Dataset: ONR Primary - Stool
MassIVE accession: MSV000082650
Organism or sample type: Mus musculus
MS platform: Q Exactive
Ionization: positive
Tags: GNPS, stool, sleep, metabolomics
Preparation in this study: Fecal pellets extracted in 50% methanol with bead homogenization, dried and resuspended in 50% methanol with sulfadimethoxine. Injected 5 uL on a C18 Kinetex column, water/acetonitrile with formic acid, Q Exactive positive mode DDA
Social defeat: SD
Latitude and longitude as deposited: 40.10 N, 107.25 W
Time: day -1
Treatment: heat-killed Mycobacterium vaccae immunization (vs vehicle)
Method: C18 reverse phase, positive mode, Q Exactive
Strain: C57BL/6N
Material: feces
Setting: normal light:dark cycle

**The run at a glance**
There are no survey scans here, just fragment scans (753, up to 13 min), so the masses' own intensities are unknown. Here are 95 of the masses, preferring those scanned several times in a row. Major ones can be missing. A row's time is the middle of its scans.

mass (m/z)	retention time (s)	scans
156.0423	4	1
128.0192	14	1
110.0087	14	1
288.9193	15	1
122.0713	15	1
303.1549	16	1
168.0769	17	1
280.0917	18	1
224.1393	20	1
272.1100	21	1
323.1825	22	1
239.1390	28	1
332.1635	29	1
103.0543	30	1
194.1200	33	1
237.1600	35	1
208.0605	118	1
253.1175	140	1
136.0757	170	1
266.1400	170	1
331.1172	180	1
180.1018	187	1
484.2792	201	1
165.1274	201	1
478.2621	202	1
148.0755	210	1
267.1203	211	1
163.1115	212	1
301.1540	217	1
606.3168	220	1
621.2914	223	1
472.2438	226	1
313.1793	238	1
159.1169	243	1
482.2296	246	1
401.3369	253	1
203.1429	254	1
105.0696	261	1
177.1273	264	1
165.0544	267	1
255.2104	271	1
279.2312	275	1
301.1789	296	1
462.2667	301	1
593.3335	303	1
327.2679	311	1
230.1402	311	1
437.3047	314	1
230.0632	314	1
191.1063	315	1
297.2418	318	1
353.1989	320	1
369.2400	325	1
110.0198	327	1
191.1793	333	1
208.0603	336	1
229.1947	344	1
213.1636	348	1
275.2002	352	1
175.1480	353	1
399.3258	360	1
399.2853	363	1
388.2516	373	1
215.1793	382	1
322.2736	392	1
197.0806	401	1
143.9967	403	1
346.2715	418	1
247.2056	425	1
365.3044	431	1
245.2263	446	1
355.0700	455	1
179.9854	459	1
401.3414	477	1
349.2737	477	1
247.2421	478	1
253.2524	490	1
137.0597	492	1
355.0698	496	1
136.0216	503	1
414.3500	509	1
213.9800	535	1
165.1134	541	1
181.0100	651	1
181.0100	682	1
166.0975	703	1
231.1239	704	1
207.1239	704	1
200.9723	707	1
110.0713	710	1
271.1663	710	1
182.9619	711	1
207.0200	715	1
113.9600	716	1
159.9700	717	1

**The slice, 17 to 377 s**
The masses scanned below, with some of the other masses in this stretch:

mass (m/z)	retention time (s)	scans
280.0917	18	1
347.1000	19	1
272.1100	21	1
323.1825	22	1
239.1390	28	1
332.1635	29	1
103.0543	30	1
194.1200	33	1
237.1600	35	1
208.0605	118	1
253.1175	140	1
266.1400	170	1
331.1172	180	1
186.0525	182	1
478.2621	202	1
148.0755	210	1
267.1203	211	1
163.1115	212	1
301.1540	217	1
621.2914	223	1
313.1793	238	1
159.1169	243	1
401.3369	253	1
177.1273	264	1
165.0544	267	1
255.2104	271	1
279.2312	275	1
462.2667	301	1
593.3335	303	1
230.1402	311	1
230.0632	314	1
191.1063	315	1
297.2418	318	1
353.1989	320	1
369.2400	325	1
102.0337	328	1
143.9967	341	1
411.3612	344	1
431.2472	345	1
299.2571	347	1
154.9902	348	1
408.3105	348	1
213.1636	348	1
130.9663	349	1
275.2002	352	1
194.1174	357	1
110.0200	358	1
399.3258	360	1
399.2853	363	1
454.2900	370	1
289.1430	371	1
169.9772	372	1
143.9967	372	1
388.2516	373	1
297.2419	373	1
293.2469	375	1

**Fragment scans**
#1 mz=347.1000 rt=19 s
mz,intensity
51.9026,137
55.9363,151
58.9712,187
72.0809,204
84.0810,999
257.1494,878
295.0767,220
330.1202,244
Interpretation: By mass alone: 84.0810 C5H10N+, 72.0809 C4H10N+. No formula scored well. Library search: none.

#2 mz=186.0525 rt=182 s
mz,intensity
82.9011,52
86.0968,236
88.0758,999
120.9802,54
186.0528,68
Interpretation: Likely formula C4H12NO5P ([M+H]+, ion C4H13NO5P+). This scan alone may not settle the call.
Peaks:
m/z 186.0528 C4H13NO5P+ (precursor)
m/z 88.0758 C4H10NO+ (H3PO4 lost)
Structure candidates for C4H12NO5P [M+H]+, most likely first:
2-(2-hydroxyethylamino)ethyl dihydrogen phosphate, O=P(O)(O)OCCNCCO, p=0.12
CNCC(O)COP(=O)(O)O (in silico), p=0.06
something else, p=0.82

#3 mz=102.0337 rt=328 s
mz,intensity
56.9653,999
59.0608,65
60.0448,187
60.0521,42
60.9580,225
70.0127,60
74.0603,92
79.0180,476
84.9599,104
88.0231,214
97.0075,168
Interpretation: No formula scored well. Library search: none.

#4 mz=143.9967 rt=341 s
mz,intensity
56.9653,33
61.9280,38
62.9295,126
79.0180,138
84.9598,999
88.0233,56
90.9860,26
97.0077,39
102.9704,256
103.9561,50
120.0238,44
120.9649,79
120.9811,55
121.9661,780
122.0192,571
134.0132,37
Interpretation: Likely inorganic or metal-containing ion.

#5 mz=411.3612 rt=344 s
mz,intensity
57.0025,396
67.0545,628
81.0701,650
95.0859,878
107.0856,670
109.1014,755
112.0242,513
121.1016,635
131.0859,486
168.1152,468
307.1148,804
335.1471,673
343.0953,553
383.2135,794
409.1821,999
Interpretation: Ion formula probably C29H47O+. This spectrum alone may not be enough to confirm it.

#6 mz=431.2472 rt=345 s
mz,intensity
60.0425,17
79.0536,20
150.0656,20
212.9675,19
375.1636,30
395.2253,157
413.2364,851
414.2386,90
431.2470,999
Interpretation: Losses from the precursor: H2O to 413.2364. Formula candidates: C23H35N4O2S+, score 0.10. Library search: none.

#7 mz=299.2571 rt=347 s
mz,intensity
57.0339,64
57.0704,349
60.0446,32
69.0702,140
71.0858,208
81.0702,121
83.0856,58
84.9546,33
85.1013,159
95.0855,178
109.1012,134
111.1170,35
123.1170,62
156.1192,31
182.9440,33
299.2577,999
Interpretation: Tentatively the lipid MG 15:0 (C18H36O4, [M+H-H2O]+).
Peaks:
m/z 299.2577 C18H35O3+ (precursor)
m/z 123.1170 C9H15+ (C9H20O3 lost)
m/z 111.1170 C8H15+ (C10H20O3 lost)
m/z 109.1012 C8H13+ (C10H22O3 lost)
m/z 95.0855 C7H11+
m/z 85.1013 C6H13+
m/z 83.0856 C6H11+
m/z 81.0702 C6H9+
m/z 71.0858 C5H11+
m/z 69.0702 C5H9+
m/z 57.0704 C4H9+
m/z 57.0339 C3H5O+

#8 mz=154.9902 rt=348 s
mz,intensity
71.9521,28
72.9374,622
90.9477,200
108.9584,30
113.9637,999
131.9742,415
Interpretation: Likely inorganic or metal-containing ion.

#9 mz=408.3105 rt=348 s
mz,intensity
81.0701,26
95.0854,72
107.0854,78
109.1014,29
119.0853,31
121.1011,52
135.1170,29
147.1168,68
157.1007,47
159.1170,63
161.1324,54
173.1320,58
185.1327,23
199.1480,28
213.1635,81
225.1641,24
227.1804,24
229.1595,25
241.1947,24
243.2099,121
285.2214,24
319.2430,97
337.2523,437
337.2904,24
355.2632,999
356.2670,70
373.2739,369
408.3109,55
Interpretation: Tentatively 7alpha-hydroxy-3-oxo-5beta-cholan-24-oate, CC(CCC(=O)O)C1CCC2C3C(O)CC4CC(=O)CCC4(C)C3CCC12C or a related isomer (C24H38O4, [M+NH4]+). Likely class: Steroids and steroid derivatives.
Peaks:
m/z 408.3109 C24H42NO4+ (precursor)
m/z 373.2739 C24H37O3+ (H2O + NH3 lost)
m/z 355.2632 C24H35O2+ (2 H2O + NH3 lost)
m/z 337.2523 C24H33O+
m/z 319.2430 C24H31+
m/z 243.2099 C18H27+ (C6H15NO4 lost)
m/z 213.1635 C16H21+
m/z 173.1320 C13H17+
m/z 161.1324 C12H17+
m/z 159.1170 C12H15+
m/z 157.1007 C12H13+
m/z 147.1168 C11H15+
m/z 121.1011 C9H13+
m/z 107.0854 C8H11+
m/z 95.0854 C7H11+

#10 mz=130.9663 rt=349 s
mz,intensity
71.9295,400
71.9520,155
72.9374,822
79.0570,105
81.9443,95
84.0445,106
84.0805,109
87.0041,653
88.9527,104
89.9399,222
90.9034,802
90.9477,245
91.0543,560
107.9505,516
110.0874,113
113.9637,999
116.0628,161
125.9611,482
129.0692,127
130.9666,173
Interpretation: Likely inorganic or metal-containing ion.

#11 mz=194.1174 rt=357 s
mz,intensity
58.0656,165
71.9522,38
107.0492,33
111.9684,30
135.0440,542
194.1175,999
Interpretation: [M]+ of C11H16NO2; best candidate, uncertain: (4-carboxyphenyl)methyl-trimethylazanium, C[N+](C)(C)Cc1ccc(C(=O)O)cc1.
Peaks:
m/z 194.1175 C11H16NO2+ (precursor)
m/z 135.0440 C8H7O2+ (C3H9N lost)
m/z 107.0492 C7H7O+ (C4H9NO lost)
m/z 58.0656 C3H8N+ (C8H8O2 lost)
Structure candidates for C11H16NO2 [M]+, most likely first:
(4-carboxyphenyl)methyl-trimethylazanium, C[N+](C)(C)Cc1ccc(C(=O)O)cc1, p=0.58
(3-carboxyphenyl)methyl-trimethylazanium, C[N+](C)(C)Cc1cccc(C(=O)O)c1, p=0.06
something else, p=0.36

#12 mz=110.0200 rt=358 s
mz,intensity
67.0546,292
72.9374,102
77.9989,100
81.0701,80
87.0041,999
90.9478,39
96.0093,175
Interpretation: No formula scored well. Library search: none.

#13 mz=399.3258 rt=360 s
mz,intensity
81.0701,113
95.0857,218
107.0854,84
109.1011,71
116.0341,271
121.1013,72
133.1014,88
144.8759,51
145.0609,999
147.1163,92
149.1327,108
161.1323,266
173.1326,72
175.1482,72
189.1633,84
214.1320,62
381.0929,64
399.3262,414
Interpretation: Ion formula probably C27H43O2+. This scan alone may not settle the call. Some main peaks are unassigned, so the spectrum may be mixed.

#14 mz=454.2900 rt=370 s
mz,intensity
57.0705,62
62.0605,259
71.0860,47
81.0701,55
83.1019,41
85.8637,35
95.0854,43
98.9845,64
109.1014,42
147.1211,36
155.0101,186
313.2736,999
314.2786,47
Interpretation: Tentatively the lipid LPE 16:0 (C21H44NO7P, [M+H]+).
Peaks:
m/z 313.2736 C19H37O3+ (C2H8NO4P lost)
m/z 155.0101 C3H8O5P+
m/z 109.1014 C8H13+
m/z 98.9845 H4O4P+
m/z 95.0854 C7H11+
m/z 81.0701 C6H9+
m/z 71.0860 C5H11+
m/z 62.0605 C2H8NO+
m/z 57.0705 C4H9+

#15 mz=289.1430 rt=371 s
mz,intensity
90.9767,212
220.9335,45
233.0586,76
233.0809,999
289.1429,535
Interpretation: Composition C17H21O4+; not identified further. This scan alone may not settle the call.
Peaks:
m/z 289.1429 C17H21O4+ (precursor)
m/z 233.0809 C13H13O4+ (C4H8 lost)
Structure candidates for C17H20O4 [M+H]+, most likely first:
2,6-dimethoxy-5-methyl-3-(3-methylbut-2-enyl)chromen-4-one, COc1ccc2oc(OC)c(CC=C(C)C)c(=O)c2c1C, p=0.08
CCCc1cc(=O)oc2cc(O)c3c(c12)OC(C)(C)CC3, p=0.05
CCc1cc(=O)oc2c3c(cc(OC)c12)OC(C)(C)CC3, p=0.05
something else, p=0.82

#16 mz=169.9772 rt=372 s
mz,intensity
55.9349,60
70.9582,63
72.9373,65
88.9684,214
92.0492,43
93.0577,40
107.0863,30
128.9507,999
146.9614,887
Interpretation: Likely inorganic or metal-containing ion.

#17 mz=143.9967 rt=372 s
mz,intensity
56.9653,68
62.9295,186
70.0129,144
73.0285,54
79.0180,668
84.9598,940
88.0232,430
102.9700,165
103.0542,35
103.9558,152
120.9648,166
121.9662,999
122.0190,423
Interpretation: Likely inorganic or metal-containing ion. This scan alone may not settle the call.

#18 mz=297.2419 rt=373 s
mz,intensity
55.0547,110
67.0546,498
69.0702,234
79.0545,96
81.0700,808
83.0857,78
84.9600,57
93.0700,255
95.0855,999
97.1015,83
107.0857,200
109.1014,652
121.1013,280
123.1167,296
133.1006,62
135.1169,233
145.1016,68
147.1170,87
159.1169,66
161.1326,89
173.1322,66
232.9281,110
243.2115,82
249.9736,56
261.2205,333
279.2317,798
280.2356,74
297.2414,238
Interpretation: Tentatively the lipid FA 18:1;O2 (C18H34O4, [M+H-H2O]+).
Peaks:
m/z 297.2414 C18H33O3+ (precursor)
m/z 279.2317 C18H31O2+ (H2O lost)
m/z 261.2205 C18H29O+ (2 H2O lost)
m/z 243.2115 C18H27+ (3 H2O lost)
m/z 161.1326 C12H17+
m/z 159.1169 C12H15+
m/z 147.1170 C11H15+
m/z 145.1016 C11H13+
m/z 135.1169 C10H15+ (C8H18O3 lost)
m/z 133.1006 C10H13+
m/z 123.1167 C9H15+ (C9H18O3 lost)
m/z 121.1013 C9H13+ (C9H20O3 lost)
m/z 109.1014 C8H13+ (C10H20O3 lost)
m/z 107.0857 C8H11+ (C10H22O3 lost)
m/z 97.1015 C7H13+
m/z 95.0855 C7H11+
m/z 93.0700 C7H9+
m/z 83.0857 C6H11+
m/z 81.0700 C6H9+
m/z 79.0545 C6H7+
m/z 69.0702 C5H9+
m/z 67.0546 C5H7+
m/z 55.0547 C4H7+

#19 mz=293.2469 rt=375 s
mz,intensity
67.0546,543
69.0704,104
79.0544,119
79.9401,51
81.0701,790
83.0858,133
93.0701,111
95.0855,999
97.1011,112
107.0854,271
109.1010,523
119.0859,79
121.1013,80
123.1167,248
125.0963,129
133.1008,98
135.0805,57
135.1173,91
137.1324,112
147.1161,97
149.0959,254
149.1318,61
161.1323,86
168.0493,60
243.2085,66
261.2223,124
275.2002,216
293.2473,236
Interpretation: Tentatively the lipid FA 18:3 methyl ester (C19H32O2, [M+H]+).
Peaks:
m/z 293.2473 C19H33O2+ (precursor)
m/z 261.2223 C18H29O+ (CH4O lost)
m/z 161.1323 C12H17+ (C7H16O2 lost)
m/z 149.1318 C11H17+ (C8H16O2 lost)
m/z 149.0959 C10H13O+ (C9H20O lost)
m/z 147.1161 C11H15+ (C8H18O2 lost)
m/z 137.1324 C10H17+ (C9H16O2 lost)
m/z 135.1173 C10H15+ (C9H18O2 lost)
m/z 135.0805 C9H11O+ (C10H22O lost)
m/z 133.1008 C10H13+ (C9H20O2 lost)
m/z 125.0963 C8H13O+ (C11H20O lost)
m/z 123.1167 C9H15+ (C10H18O2 lost)
m/z 121.1013 C9H13+ (C10H20O2 lost)
m/z 119.0859 C9H11+ (C10H22O2 lost)
m/z 109.1010 C8H13+ (C11H20O2 lost)
m/z 107.0854 C8H11+ (C11H22O2 lost)
m/z 97.1011 C7H13+ (C12H20O2 lost)
m/z 95.0855 C7H11+ (C12H22O2 lost)
m/z 93.0701 C7H9+
m/z 83.0858 C6H11+
m/z 81.0701 C6H9+
m/z 79.0544 C6H7+
m/z 69.0704 C5H9+
m/z 67.0546 C5H7+

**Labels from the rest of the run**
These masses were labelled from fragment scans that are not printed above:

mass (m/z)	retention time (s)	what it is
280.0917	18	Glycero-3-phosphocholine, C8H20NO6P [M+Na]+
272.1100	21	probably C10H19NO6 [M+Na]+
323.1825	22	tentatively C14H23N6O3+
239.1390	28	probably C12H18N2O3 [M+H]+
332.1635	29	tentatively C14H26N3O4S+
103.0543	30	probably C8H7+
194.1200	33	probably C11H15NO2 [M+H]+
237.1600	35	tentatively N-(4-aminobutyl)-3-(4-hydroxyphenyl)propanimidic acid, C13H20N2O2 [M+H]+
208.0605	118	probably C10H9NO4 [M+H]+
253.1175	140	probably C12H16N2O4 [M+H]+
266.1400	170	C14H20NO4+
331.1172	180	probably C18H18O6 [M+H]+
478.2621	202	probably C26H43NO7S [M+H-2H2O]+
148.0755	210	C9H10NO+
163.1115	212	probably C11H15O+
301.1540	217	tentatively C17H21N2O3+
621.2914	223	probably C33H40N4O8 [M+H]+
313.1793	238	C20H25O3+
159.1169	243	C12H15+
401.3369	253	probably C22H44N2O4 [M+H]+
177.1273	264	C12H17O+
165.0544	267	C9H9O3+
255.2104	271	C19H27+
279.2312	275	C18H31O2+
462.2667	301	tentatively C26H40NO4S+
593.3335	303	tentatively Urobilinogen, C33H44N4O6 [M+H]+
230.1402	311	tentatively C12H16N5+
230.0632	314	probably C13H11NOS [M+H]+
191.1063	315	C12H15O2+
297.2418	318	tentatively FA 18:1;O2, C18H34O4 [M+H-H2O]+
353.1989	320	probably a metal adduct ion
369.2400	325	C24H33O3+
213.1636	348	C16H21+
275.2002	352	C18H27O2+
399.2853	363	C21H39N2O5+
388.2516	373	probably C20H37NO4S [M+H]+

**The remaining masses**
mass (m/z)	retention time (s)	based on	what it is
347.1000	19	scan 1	unknown
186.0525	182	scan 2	probably C4H12NO5P [M+H]+
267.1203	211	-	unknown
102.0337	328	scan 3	unknown
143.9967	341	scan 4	probably an inorganic or metal-containing ion
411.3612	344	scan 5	tentatively C29H47O+
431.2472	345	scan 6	unknown
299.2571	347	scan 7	tentatively MG 15:0, C18H36O4 [M+H-H2O]+
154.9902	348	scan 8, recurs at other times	probably an inorganic or metal-containing ion (perhaps background, or a peak's tail)
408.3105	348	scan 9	tentatively 7alpha-hydroxy-3-oxo-5beta-cholan-24-oate or an isomer, C24H38O4 [M+NH4]+
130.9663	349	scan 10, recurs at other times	probably an inorganic or metal-containing ion (perhaps background, or a peak's tail)
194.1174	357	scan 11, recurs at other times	tentatively (4-carboxyphenyl)methyl-trimethylazanium, C11H16NO2 [M]+, usually a lab contaminant (perhaps background, or a peak's tail)
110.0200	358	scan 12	unknown
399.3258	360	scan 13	tentatively C27H43O2+ (the spectrum may be mixed)
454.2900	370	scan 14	tentatively LPE 16:0, C21H44NO7P [M+H]+
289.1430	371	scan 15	probably C17H21O4+
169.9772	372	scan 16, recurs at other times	probably an inorganic or metal-containing ion (perhaps background, or a peak's tail)
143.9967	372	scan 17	probably an inorganic or metal-containing ion
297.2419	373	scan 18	tentatively FA 18:1;O2, C18H34O4 [M+H-H2O]+
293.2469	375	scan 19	tentatively FA 18:3 methyl ester, C19H32O2 [M+H]+